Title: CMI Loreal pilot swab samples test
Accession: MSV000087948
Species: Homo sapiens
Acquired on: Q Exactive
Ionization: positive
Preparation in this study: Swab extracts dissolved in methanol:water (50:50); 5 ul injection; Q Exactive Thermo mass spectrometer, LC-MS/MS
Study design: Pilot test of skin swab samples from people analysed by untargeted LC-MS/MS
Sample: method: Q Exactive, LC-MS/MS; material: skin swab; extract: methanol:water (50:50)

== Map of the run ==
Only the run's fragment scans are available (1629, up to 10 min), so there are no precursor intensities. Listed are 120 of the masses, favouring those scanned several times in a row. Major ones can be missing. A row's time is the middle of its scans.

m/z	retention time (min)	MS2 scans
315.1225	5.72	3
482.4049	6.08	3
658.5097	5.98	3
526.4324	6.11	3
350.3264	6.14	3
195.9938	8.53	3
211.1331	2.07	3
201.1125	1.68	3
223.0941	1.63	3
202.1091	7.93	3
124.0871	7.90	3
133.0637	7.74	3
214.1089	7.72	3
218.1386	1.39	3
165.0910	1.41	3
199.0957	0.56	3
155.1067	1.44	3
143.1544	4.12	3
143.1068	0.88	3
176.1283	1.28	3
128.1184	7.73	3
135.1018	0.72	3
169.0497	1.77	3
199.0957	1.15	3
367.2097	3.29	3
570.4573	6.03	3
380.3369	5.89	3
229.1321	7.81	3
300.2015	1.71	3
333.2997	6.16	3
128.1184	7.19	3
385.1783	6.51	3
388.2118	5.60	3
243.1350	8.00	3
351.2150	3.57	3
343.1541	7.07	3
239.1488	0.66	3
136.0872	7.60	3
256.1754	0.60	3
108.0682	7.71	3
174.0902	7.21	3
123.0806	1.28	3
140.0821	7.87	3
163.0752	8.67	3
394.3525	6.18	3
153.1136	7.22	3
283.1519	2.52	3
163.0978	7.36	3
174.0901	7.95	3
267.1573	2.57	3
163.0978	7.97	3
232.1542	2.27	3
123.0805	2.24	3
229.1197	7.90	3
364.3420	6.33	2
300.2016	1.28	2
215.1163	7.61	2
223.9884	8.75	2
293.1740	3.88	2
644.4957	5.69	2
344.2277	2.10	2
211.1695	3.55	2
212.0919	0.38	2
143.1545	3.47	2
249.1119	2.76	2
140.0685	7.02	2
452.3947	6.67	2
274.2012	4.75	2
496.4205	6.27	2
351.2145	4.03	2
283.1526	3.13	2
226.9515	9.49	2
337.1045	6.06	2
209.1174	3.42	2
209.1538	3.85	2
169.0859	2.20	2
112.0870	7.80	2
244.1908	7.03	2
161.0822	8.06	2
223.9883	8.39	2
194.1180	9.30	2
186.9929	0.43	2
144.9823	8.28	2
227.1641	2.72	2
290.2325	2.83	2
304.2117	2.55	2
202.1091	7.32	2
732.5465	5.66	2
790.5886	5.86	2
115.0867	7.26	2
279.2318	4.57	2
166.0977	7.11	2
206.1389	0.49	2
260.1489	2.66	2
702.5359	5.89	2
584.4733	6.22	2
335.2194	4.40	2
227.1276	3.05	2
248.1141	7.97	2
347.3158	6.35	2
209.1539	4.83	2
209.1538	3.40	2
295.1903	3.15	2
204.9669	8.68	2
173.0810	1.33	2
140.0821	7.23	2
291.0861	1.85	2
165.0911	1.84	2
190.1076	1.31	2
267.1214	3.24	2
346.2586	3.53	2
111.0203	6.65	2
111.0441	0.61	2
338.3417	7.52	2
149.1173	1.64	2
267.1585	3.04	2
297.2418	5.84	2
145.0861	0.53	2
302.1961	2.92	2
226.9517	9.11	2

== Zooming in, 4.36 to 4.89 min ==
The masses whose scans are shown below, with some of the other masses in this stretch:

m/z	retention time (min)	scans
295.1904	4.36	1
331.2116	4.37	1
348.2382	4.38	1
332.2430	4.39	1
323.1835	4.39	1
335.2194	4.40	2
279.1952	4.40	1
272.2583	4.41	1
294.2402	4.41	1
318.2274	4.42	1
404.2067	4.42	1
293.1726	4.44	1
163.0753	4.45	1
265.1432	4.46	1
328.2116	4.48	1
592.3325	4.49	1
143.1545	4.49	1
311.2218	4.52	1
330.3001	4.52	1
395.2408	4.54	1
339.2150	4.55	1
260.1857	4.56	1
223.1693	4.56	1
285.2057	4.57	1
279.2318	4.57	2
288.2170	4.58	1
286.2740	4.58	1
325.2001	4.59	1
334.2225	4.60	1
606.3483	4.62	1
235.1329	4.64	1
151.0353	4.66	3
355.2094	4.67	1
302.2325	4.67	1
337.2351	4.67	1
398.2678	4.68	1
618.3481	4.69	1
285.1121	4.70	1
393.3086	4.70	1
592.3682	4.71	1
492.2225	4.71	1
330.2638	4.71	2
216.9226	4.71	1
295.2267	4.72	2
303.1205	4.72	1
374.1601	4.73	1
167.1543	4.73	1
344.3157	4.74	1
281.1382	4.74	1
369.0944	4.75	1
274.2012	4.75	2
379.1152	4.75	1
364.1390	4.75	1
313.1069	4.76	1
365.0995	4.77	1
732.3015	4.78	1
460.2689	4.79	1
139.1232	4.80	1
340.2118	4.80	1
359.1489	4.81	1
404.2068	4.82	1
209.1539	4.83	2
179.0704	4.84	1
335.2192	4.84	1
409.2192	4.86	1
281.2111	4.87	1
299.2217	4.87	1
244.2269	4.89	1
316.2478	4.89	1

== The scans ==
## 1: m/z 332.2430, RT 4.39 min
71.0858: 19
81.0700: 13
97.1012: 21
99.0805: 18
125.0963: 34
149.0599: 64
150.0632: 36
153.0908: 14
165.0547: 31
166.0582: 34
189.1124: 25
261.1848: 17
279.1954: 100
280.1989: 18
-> [M+NH4]+ of C17H30O5; a weak lead is 5-oxoheptadecanedioic acid, O=C(O)CCCCCCCCCCCC(=O)CCCC(=O)O or something close to it. Class: Fatty Acyls.
Fragment ions:
- 71.0858 C5H11+
- 81.0700 C6H9+
- 97.1012 C7H13+
- 99.0805 C6H11O+
- 125.0963 C8H13O+
- 149.0599 C9H9O2+
- 153.0908 C9H13O2+
- 165.0547 C9H9O3+
- 189.1124 C9H17O4+
- 261.1848 C17H25O2+
- 279.1954 C17H27O3+

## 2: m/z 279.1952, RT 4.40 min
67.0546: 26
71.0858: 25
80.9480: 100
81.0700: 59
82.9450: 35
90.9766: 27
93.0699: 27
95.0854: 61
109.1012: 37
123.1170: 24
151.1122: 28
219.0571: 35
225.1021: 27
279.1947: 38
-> Elutes with scan 1, and together they fit one molecule, C17H30O5, as [M+NH4]+ there and [M+H-2H2O]+ here. So this ion is probably C17H27O3+.
Fragment ions:
- 67.0546 C5H7+
- 71.0858 C5H11+
- 81.0700 C6H9+
- 93.0699 C7H9+
- 95.0854 C7H11+
- 109.1012 C8H13+
- 123.1170 C9H15+
- 151.1122 C10H15O+
- 279.1947 C17H27O3+ precursor

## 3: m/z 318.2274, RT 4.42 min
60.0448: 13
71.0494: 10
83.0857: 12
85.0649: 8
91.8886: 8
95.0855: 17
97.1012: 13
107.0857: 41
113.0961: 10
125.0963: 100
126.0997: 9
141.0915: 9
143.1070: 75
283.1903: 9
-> Ion C16H32NO5+, likely [M+NH4]+ of C16H28O5; structure open.
Fragment ions:
- 71.0494 C4H7O+
- 83.0857 C6H11+
- 85.0649 C5H9O+
- 95.0855 C7H11+
- 97.1012 C7H13+
- 107.0857 C8H11+
- 113.0961 C7H13O+
- 125.0963 C8H13O+
- 141.0915 C8H13O2+
- 143.1070 C8H15O2+
- 283.1903 C16H27O4+

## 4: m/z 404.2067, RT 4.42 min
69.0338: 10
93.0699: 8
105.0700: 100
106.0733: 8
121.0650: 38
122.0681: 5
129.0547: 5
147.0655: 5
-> Composition C22H30NO6+; not identified further.
Fragment ions:
- 69.0338 C4H5O+
- 93.0699 C7H9+
- 105.0700 C8H9+
- 121.0650 C8H9O+
- 129.0547 C6H9O3+
- 147.0655 C6H11O4+

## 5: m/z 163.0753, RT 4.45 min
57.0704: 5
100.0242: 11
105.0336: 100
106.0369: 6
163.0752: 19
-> Composition C10H11O2+; not identified further.
Chance of each structure for C10H10O2 [M+H]+:
- Benzoylacetone, CC(=O)CC(=O)c1ccccc1 24%
- Allyl benzoate, C=CCOC(=O)c1ccccc1 10%
- something else 66%
Fragment ions:
- 105.0336 C7H5O+
- 163.0752 C10H11O2+ precursor

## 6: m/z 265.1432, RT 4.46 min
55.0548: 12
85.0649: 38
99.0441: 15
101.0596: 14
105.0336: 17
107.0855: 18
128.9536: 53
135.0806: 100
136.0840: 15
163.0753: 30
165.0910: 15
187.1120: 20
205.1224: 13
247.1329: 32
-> Composition C15H21O4+; not identified further.
Fragment ions:
- 55.0548 C4H7+
- 85.0649 C5H9O+
- 99.0441 C5H7O2+
- 101.0596 C5H9O2+
- 105.0336 C7H5O+
- 107.0855 C8H11+
- 135.0806 C9H11O+
- 163.0753 C10H11O2+
- 165.0910 C10H13O2+
- 187.1120 C13H15O+
- 205.1224 C13H17O2+
- 247.1329 C15H19O3+

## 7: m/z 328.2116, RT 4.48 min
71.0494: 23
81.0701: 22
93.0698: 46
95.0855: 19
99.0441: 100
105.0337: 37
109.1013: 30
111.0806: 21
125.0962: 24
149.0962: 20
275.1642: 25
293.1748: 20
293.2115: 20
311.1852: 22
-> Ion formula probably C17H30NO5+.
Fragment ions:
- 71.0494 C4H7O+
- 81.0701 C6H9+
- 93.0698 C7H9+
- 95.0855 C7H11+
- 99.0441 C5H7O2+
- 105.0337 C7H5O+
- 109.1013 C8H13+
- 111.0806 C7H11O+
- 125.0962 C8H13O+
- 149.0962 C10H13O+
- 275.1642 C17H23O3+
- 293.1748 C17H25O4+
- 311.1852 C17H27O5+

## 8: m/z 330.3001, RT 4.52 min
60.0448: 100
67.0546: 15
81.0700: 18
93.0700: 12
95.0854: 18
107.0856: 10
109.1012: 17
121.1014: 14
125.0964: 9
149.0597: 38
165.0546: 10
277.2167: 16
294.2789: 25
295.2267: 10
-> Ion C19H40NO3+, likely [M+H]+ of C19H39NO3; structure open.
Fragment ions:
- 60.0448 C2H6NO+
- 67.0546 C5H7+
- 81.0700 C6H9+
- 93.0700 C7H9+
- 95.0854 C7H11+
- 107.0856 C8H11+
- 109.1012 C8H13+
- 121.1014 C9H13+
- 125.0964 C8H13O+
- 294.2789 C19H36NO+

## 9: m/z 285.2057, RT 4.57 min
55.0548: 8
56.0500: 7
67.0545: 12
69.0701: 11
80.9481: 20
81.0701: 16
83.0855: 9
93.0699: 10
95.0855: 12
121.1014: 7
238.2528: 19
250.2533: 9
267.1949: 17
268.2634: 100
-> Ion formula probably C16H29O4+. Much of the strong signal is not assigned to this ion.

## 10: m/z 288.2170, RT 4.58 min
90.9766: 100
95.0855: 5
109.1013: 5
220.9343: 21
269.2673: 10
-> Composition C15H30NO4+; not identified further. A better scan would help confirm this. Much of the strong signal is not assigned to this ion.

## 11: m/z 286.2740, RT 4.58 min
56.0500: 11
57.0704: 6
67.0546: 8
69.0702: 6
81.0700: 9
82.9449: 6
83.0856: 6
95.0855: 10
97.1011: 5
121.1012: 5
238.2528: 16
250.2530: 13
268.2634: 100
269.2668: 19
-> Ion C17H36NO2+, likely [M+H]+ of C17H35NO2; structure open.
Fragment ions:
- 56.0500 C3H6N+
- 57.0704 C4H9+
- 67.0546 C5H7+
- 69.0702 C5H9+
- 81.0700 C6H9+
- 83.0856 C6H11+
- 95.0855 C7H11+
- 97.1011 C7H13+
- 121.1012 C9H13+
- 238.2528 C16H32N+
- 250.2530 C17H32N+
- 268.2634 C17H34NO+

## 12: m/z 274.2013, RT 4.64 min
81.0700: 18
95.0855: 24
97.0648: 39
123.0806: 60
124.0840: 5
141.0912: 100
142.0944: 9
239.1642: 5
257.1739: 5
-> Composition C14H28NO4+; not identified further.
Fragment ions:
- 81.0700 C6H9+
- 95.0855 C7H11+
- 97.0648 C6H9O+
- 123.0806 C8H11O+
- 141.0912 C8H13O2+
- 239.1642 C14H23O3+
- 257.1739 C14H25O4+

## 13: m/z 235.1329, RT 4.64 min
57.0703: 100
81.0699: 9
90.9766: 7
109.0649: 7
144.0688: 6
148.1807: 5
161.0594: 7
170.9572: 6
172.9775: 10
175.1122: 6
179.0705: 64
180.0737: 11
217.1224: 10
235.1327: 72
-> Composition C14H19O3+; not identified further.
Fragment ions:
- 57.0703 C4H9+
- 81.0699 C6H9+
- 109.0649 C7H9O+
- 161.0594 C10H9O2+
- 175.1122 C12H15O+
- 179.0705 C10H11O3+
- 217.1224 C14H17O2+
- 235.1327 C14H19O3+ precursor

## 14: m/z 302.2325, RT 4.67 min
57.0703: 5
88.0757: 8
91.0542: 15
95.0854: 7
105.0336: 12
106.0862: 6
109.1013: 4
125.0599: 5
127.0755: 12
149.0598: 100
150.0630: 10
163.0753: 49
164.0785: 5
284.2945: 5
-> Ion formula probably C16H32NO4+. This spectrum alone may not be enough to confirm it.
Fragment ions:
- 57.0703 C4H9+
- 91.0542 C7H7+
- 95.0854 C7H11+
- 105.0336 C7H5O+
- 109.1013 C8H13+
- 125.0599 C7H9O2+
- 127.0755 C7H11O2+
- 149.0598 C9H9O2+
- 163.0753 C10H11O2+

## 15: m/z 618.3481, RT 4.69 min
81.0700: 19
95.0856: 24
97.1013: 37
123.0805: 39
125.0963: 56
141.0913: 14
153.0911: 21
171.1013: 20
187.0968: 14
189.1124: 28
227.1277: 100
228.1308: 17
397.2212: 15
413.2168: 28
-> Candidate ion formulas, none certain: C30H52NO12+ 0.60. Under C30H52NO12+: fragments: 413.2168 C21H33O8+, 397.2212 C21H33O7+, 227.1277 C12H19O4+, 189.1124 C9H17O4+, 187.0968 C9H15O4+, 171.1013 C9H15O3+, 153.0911 C9H13O2+, 141.0913 C8H13O2+, 125.0963 C8H13O+, 123.0805 C8H11O+, 97.1013 C7H13+, 95.0856 C7H11+, 81.0700 C6H9+. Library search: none.

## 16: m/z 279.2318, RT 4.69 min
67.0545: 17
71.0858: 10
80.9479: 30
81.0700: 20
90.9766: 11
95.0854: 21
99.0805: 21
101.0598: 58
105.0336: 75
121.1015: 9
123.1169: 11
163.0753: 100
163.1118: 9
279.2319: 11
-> Composition C18H31O2+; not identified further.
Fragment ions:
- 67.0545 C5H7+
- 71.0858 C5H11+
- 81.0700 C6H9+
- 95.0854 C7H11+
- 99.0805 C6H11O+
- 101.0598 C5H9O2+
- 105.0336 C7H5O+
- 121.1015 C9H13+
- 123.1169 C9H15+
- 163.1118 C11H15O+
- 279.2319 C18H31O2+ precursor

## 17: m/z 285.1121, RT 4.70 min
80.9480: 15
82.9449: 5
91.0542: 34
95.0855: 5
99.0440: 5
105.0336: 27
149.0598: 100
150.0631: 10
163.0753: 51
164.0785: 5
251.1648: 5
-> Ion C17H17O4+, likely [M+H]+ of C17H16O4; structure open. Class: Benzene and substituted derivatives.
Chance of each structure for C17H16O4 [M+H]+:
- 2-(2-phenylacetyl)oxyethyl benzoate, O=C(Cc1ccccc1)OCCOC(=O)c1ccccc1 51%
- something else 49%
Fragment ions:
- 91.0542 C7H7+
- 95.0855 C7H11+
- 99.0440 C5H7O2+
- 105.0336 C7H5O+
- 149.0598 C9H9O2+
- 163.0753 C10H11O2+

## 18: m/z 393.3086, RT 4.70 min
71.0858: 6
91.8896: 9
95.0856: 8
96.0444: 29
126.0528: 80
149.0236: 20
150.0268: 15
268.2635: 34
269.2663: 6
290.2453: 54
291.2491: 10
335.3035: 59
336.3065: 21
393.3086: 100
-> [M+Na]+ of C21H42N2O3; a weak lead is Myristamidopropyl betaine, CCCCCCCCCCCCCC(=O)NCCC[N+](C)(C)CC(=O)[O-] or something close to it. Class: Carboxylic acids and derivatives.
Fragment ions:
- 71.0858 C5H11+
- 95.0856 C7H11+
- 96.0444 C5H6NO+
- 126.0528 C4H9NNaO2+
- 268.2635 C17H34NO+
- 290.2453 C17H33NNaO+
- 335.3035 C19H40N2NaO+
- 393.3086 C21H42N2NaO3+ precursor

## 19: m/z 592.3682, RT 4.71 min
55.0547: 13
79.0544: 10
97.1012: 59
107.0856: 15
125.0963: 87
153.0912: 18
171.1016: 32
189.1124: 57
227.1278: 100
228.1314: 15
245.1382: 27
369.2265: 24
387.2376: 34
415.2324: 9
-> Ion C29H54NO11+, likely [M+NH4]+ of C29H50O11; structure open.
Fragment ions:
- 55.0547 C4H7+
- 79.0544 C6H7+
- 97.1012 C7H13+
- 107.0856 C8H11+
- 125.0963 C8H13O+
- 153.0912 C9H13O2+
- 171.1016 C9H15O3+
- 189.1124 C9H17O4+
- 227.1278 C12H19O4+
- 245.1382 C12H21O5+
- 369.2265 C20H33O6+
- 387.2376 C20H35O7+
- 415.2324 C21H35O8+

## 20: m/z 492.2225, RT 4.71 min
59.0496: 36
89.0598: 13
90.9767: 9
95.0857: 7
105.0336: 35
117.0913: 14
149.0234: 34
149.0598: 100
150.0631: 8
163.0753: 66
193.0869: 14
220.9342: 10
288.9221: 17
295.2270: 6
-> Ion C25H34NO9+, likely [M+NH4]+ of C25H30O9; structure open. Class: Benzene and substituted derivatives.
Fragment ions:
- 59.0496 C3H7O+
- 89.0598 C4H9O2+
- 95.0857 C7H11+
- 105.0336 C7H5O+
- 117.0913 C6H13O2+
- 149.0234 C8H5O3+
- 149.0598 C9H9O2+
- 163.0753 C10H11O2+
- 193.0869 C11H13O3+

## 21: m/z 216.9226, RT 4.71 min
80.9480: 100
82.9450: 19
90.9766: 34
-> Likely salt cluster ion: C2O2ClF3Na3+.

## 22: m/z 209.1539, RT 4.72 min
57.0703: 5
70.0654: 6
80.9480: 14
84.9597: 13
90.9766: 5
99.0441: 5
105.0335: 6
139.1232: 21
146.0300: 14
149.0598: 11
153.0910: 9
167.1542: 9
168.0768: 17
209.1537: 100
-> Precursor loses C4H8 to 153.0910. Fragments with one fitting formula: 167.1542 C10H19N2+, 139.1232 C8H15N2+, 99.0441 C5H7O2+, 57.0703 C4H9+. No confident formula. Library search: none.

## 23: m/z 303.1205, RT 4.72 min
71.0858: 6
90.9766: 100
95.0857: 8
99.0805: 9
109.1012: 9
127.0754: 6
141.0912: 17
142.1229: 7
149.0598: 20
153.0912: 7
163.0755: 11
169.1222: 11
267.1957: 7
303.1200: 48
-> Fragments with one fitting formula: 169.1222 C10H17O2+, 142.1229 C8H16NO+, 141.0912 C8H13O2+, 127.0754 C7H11O2+, 109.1012 C8H13+, 99.0805 C6H11O+, 95.0857 C7H11+, 71.0858 C5H11+. No confident formula. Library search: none.

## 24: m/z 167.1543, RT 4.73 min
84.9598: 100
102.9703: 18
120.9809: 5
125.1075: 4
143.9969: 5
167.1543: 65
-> Ion formula probably C10H19N2+. This spectrum alone may not be enough to confirm it. Much of the strong signal is not assigned to this ion.

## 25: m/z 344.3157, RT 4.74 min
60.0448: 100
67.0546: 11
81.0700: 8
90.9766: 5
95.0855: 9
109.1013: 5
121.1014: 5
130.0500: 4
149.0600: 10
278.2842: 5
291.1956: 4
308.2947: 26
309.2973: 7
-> Ion C20H42NO3+, likely [M+H]+ of C20H41NO3; structure open.
Fragment ions:
- 60.0448 C2H6NO+
- 67.0546 C5H7+
- 81.0700 C6H9+
- 95.0855 C7H11+
- 109.1013 C8H13+
- 121.1014 C9H13+
- 278.2842 C19H36N+
- 308.2947 C20H38NO+

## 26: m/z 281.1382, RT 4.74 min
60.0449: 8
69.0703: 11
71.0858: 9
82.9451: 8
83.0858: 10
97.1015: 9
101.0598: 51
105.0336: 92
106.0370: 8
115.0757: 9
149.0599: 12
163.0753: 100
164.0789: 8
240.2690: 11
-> Ion C15H21O5+, likely [M+H]+ of C15H20O5; structure open. Class: Benzene and substituted derivatives.
Fragment ions:
- 69.0703 C5H9+
- 71.0858 C5H11+
- 83.0858 C6H11+
- 97.1015 C7H13+
- 101.0598 C5H9O2+
- 105.0336 C7H5O+
- 115.0757 C6H11O2+
- 149.0599 C9H9O2+
- 163.0753 C10H11O2+

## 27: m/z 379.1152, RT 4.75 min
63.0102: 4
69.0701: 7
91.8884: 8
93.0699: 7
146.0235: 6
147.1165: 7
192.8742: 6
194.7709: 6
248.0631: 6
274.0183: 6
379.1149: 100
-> Ion formula probably C20H20NaO6+.

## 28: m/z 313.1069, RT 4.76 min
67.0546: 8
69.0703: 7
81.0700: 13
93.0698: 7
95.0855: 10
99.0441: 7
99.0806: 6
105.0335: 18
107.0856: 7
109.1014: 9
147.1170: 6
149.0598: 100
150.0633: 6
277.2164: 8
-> Ion C18H17O5+, likely [M+H]+ of C18H16O5; structure open.
Fragment ions:
- 67.0546 C5H7+
- 69.0703 C5H9+
- 81.0700 C6H9+
- 93.0698 C7H9+
- 95.0855 C7H11+
- 99.0441 C5H7O2+
- 99.0806 C6H11O+
- 105.0335 C7H5O+
- 107.0856 C8H11+
- 149.0598 C9H9O2+

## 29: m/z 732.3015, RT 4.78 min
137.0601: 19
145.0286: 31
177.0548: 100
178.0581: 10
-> [M+NH4]+ of C40H42O12; best candidate, uncertain: COc1cc(C=CC(=O)OCC(Cc2ccc(O)c(OC)c2)C(COC(=O)C=Cc2ccc(O)c(OC)c2)Cc2ccc(O)c(OC)c2)ccc1O. Class: Dibenzylbutane lignans.
Chance of each structure for C40H42O12 [M+NH4]+:
- COc1cc(C=CC(=O)OCC(Cc2ccc(O)c(OC)c2)C(COC(=O)C=Cc2ccc(O)c(OC)c2)Cc2ccc(O)c(OC)c2)ccc1O 63%
- COc1ccc(C=CC(=O)OCC(Cc2ccc(O)c(OC)c2)C(COC(=O)C=Cc2ccc(O)c(OC)c2)Cc2ccc(O)c(OC)c2)cc1O 7%
- something else 30%
Fragment ions:
- 137.0601 C8H9O2+
- 145.0286 C9H5O2+
- 177.0548 C10H9O3+

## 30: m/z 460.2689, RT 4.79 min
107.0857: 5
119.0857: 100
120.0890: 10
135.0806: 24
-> Fragments with one fitting formula: 135.0806 C9H11O+, 119.0857 C9H11+, 107.0857 C8H11+. No confident formula. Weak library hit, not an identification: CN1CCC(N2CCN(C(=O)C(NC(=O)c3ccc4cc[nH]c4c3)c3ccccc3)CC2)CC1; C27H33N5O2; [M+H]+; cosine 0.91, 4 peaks.

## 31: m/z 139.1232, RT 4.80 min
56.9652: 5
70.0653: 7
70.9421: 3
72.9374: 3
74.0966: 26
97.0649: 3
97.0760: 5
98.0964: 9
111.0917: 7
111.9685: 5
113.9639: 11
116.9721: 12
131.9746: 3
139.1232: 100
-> Ion formula probably C8H15N2+. This spectrum alone may not be enough to confirm it.
Fragment ions:
- 70.0653 C4H8N+
- 74.0966 C4H12N+
- 97.0760 C5H9N2+
- 98.0964 C6H12N+
- 111.0917 C6H11N2+
- 139.1232 C8H15N2+ precursor

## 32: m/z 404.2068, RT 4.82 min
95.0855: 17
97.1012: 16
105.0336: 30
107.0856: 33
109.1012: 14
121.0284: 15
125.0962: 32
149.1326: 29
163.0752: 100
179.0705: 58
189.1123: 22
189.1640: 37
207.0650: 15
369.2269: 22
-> Ion formula probably C22H30NO6+. A better scan would help confirm this.
Fragment ions:
- 95.0855 C7H11+
- 97.1012 C7H13+
- 105.0336 C7H5O+
- 107.0856 C8H11+
- 109.1012 C8H13+
- 121.0284 C7H5O2+
- 125.0962 C8H13O+
- 149.1326 C11H17+
- 163.0752 C10H11O2+
- 179.0705 C10H11O3+
- 189.1123 C9H17O4+
- 189.1640 C14H21+
- 207.0650 C11H11O4+

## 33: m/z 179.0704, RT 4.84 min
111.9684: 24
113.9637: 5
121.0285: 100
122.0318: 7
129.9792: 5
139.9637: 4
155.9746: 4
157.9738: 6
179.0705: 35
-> Ion formula probably C10H11O3+.
Fragment ions:
- 121.0285 C7H5O2+
- 179.0705 C10H11O3+ precursor

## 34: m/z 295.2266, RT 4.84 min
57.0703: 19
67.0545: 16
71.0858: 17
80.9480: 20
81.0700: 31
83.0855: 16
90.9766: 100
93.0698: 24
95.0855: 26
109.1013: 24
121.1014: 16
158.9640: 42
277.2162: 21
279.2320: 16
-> Composition C18H31O3+; not identified further.
Fragment ions:
- 57.0703 C4H9+
- 67.0545 C5H7+
- 71.0858 C5H11+
- 81.0700 C6H9+
- 83.0855 C6H11+
- 93.0698 C7H9+
- 95.0855 C7H11+
- 109.1013 C8H13+
- 121.1014 C9H13+
- 277.2162 C18H29O2+

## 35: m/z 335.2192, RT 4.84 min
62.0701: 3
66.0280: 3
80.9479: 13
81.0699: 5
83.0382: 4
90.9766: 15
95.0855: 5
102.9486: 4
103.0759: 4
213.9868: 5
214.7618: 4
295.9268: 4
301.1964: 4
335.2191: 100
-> Ion formula probably C18H32NaO4+. A better scan would help confirm this.

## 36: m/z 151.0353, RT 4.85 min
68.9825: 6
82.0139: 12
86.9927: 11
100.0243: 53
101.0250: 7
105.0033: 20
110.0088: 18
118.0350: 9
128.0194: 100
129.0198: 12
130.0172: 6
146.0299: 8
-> Likely magnesium adduct ion: MgC5H7N2O2+.

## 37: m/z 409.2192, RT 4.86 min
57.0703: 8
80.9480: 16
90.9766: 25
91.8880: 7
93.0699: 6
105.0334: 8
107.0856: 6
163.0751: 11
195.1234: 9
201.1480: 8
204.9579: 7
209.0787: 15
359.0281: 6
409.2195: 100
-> Fragments with one fitting formula: 107.0856 C8H11+, 93.0699 C7H9+, 57.0703 C4H9+. No confident formula. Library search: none.

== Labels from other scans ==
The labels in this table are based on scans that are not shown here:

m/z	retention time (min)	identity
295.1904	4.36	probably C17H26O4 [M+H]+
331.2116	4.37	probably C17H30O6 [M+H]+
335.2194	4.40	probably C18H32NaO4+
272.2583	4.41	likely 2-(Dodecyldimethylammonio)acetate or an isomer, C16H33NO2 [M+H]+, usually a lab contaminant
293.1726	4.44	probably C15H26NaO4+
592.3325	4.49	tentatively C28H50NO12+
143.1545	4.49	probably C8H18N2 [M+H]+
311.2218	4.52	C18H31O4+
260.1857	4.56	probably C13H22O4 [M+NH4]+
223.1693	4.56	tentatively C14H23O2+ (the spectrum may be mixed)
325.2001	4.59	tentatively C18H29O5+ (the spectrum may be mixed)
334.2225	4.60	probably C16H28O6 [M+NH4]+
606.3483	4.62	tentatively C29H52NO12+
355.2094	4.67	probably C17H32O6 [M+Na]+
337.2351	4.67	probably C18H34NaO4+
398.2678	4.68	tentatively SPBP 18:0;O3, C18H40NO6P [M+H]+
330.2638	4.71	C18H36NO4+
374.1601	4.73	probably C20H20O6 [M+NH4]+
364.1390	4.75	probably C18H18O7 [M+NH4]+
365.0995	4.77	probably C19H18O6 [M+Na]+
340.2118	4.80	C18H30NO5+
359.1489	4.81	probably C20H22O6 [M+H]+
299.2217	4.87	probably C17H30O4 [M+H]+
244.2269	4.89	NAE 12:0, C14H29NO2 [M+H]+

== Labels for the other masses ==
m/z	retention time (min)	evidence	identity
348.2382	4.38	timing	probably [M+NH4]+ of the molecule that gives 331.2116 (C17H30O6)
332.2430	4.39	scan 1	tentatively 5-oxoheptadecanedioic acid or an isomer, C17H30O5 [M+NH4]+
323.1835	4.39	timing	probably [M+Na]+ of the molecule that gives 318.2274 (C16H28O5)
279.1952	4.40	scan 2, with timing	probably [M+H-2H2O]+ of the molecule that gives 332.2430 (tentatively 5-oxoheptadecanedioic acid or an isomer)
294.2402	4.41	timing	probably [M+Na]+ of the molecule that gives 272.2583 (likely 2-(Dodecyldimethylammonio)acetate or an isomer), usually a lab contaminant
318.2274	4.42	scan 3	probably C16H28O5 [M+NH4]+
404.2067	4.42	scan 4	C22H30NO6+
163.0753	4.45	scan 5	C10H11O2+
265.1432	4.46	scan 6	C15H21O4+
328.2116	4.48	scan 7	tentatively C17H30NO5+
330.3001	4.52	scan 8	probably C19H39NO3 [M+H]+
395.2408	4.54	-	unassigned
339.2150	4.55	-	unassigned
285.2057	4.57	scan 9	tentatively C16H29O4+ (the spectrum may be mixed)
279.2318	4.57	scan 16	C18H31O2+
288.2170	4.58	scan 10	probably C15H30NO4+ (the spectrum may be mixed)
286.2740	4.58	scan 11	probably C17H35NO2 [M+H]+
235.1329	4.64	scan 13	C14H19O3+
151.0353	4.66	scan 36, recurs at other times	probably a magnesium adduct ion (perhaps background, or a peak's tail)
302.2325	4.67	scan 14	tentatively C16H32NO4+
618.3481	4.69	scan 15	unassigned
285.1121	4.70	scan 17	probably C17H16O4 [M+H]+
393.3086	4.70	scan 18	tentatively Myristamidopropyl betaine or an isomer, C21H42N2O3 [M+Na]+, usually a lab contaminant
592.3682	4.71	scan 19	probably C29H50O11 [M+NH4]+
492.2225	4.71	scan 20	probably C25H30O9 [M+NH4]+
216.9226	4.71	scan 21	probably a salt cluster ion
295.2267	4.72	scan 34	C18H31O3+
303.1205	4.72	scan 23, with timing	probably [M+Na]+ of the molecule that gives 281.1382 (C15H20O5)
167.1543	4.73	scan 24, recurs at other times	tentatively C10H19N2+ (the spectrum may be mixed) (perhaps background, or a peak's tail)
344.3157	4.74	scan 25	probably C20H41NO3 [M+H]+
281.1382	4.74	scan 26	probably C15H20O5 [M+H]+
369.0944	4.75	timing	probably [M+Na]+ of the molecule that gives 364.1390 (C18H18O7)
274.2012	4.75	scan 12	C14H28NO4+
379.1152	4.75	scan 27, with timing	probably [M+Na]+ of the molecule that gives 374.1601 (C20H20O6)
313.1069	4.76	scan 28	probably C18H16O5 [M+H]+
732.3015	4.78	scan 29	tentatively COc1cc(C=CC(=O)OCC(Cc2ccc(O)c(OC)c2)C(COC(=O)C=Cc2ccc(O)c(OC)c2)Cc2ccc(O)c(OC)c2)ccc1O, C40H42O12 [M+NH4]+
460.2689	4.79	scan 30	unassigned
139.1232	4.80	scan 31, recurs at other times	tentatively C8H15N2+ (perhaps background, or a peak's tail)
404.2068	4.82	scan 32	tentatively C22H30NO6+
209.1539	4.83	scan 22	unassigned
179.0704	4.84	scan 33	tentatively C10H11O3+
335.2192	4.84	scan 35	tentatively C18H32NaO4+
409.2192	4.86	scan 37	unassigned
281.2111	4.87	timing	probably [M+H-H2O]+ of the molecule that gives 299.2217 (C17H30O4)
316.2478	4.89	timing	probably [M+NH4]+ of the molecule that gives 299.2217 (C17H30O4)

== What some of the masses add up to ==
- At 4.37 min, 2 masses probably come from one molecule, C17H30O6: 331.2116 [M+H]+ and 348.2382 [M+NH4]+.
- At 4.39 min, 2 masses probably come from one molecule, tentatively 5-oxoheptadecanedioic acid or an isomer (C17H30O5): 332.2430 [M+NH4]+ and 279.1952 [M+H-2H2O]+.
- At 4.41 min, 2 masses probably come from one molecule, likely 2-(Dodecyldimethylammonio)acetate or an isomer (C16H33NO2), usually a lab contaminant: 272.2583 [M+H]+ and 294.2402 [M+Na]+.
- At 4.42 min, 2 masses probably come from one molecule, C16H28O5: 318.2274 [M+NH4]+ and 323.1835 [M+Na]+.
- At 4.73 min, 2 masses probably come from one molecule, C20H20O6: 374.1601 [M+NH4]+ and 379.1152 [M+Na]+.
- At 4.74 min, 2 masses probably come from one molecule, C15H20O5: 281.1382 [M+H]+ and 303.1205 [M+Na]+.
- At 4.75 min, 2 masses probably come from one molecule, C18H18O7: 364.1390 [M+NH4]+ and 369.0944 [M+Na]+.
- At 4.87 min, 3 masses probably come from one molecule, C17H30O4: 299.2217 [M+H]+, 316.2478 [M+NH4]+ and 281.2111 [M+H-H2O]+.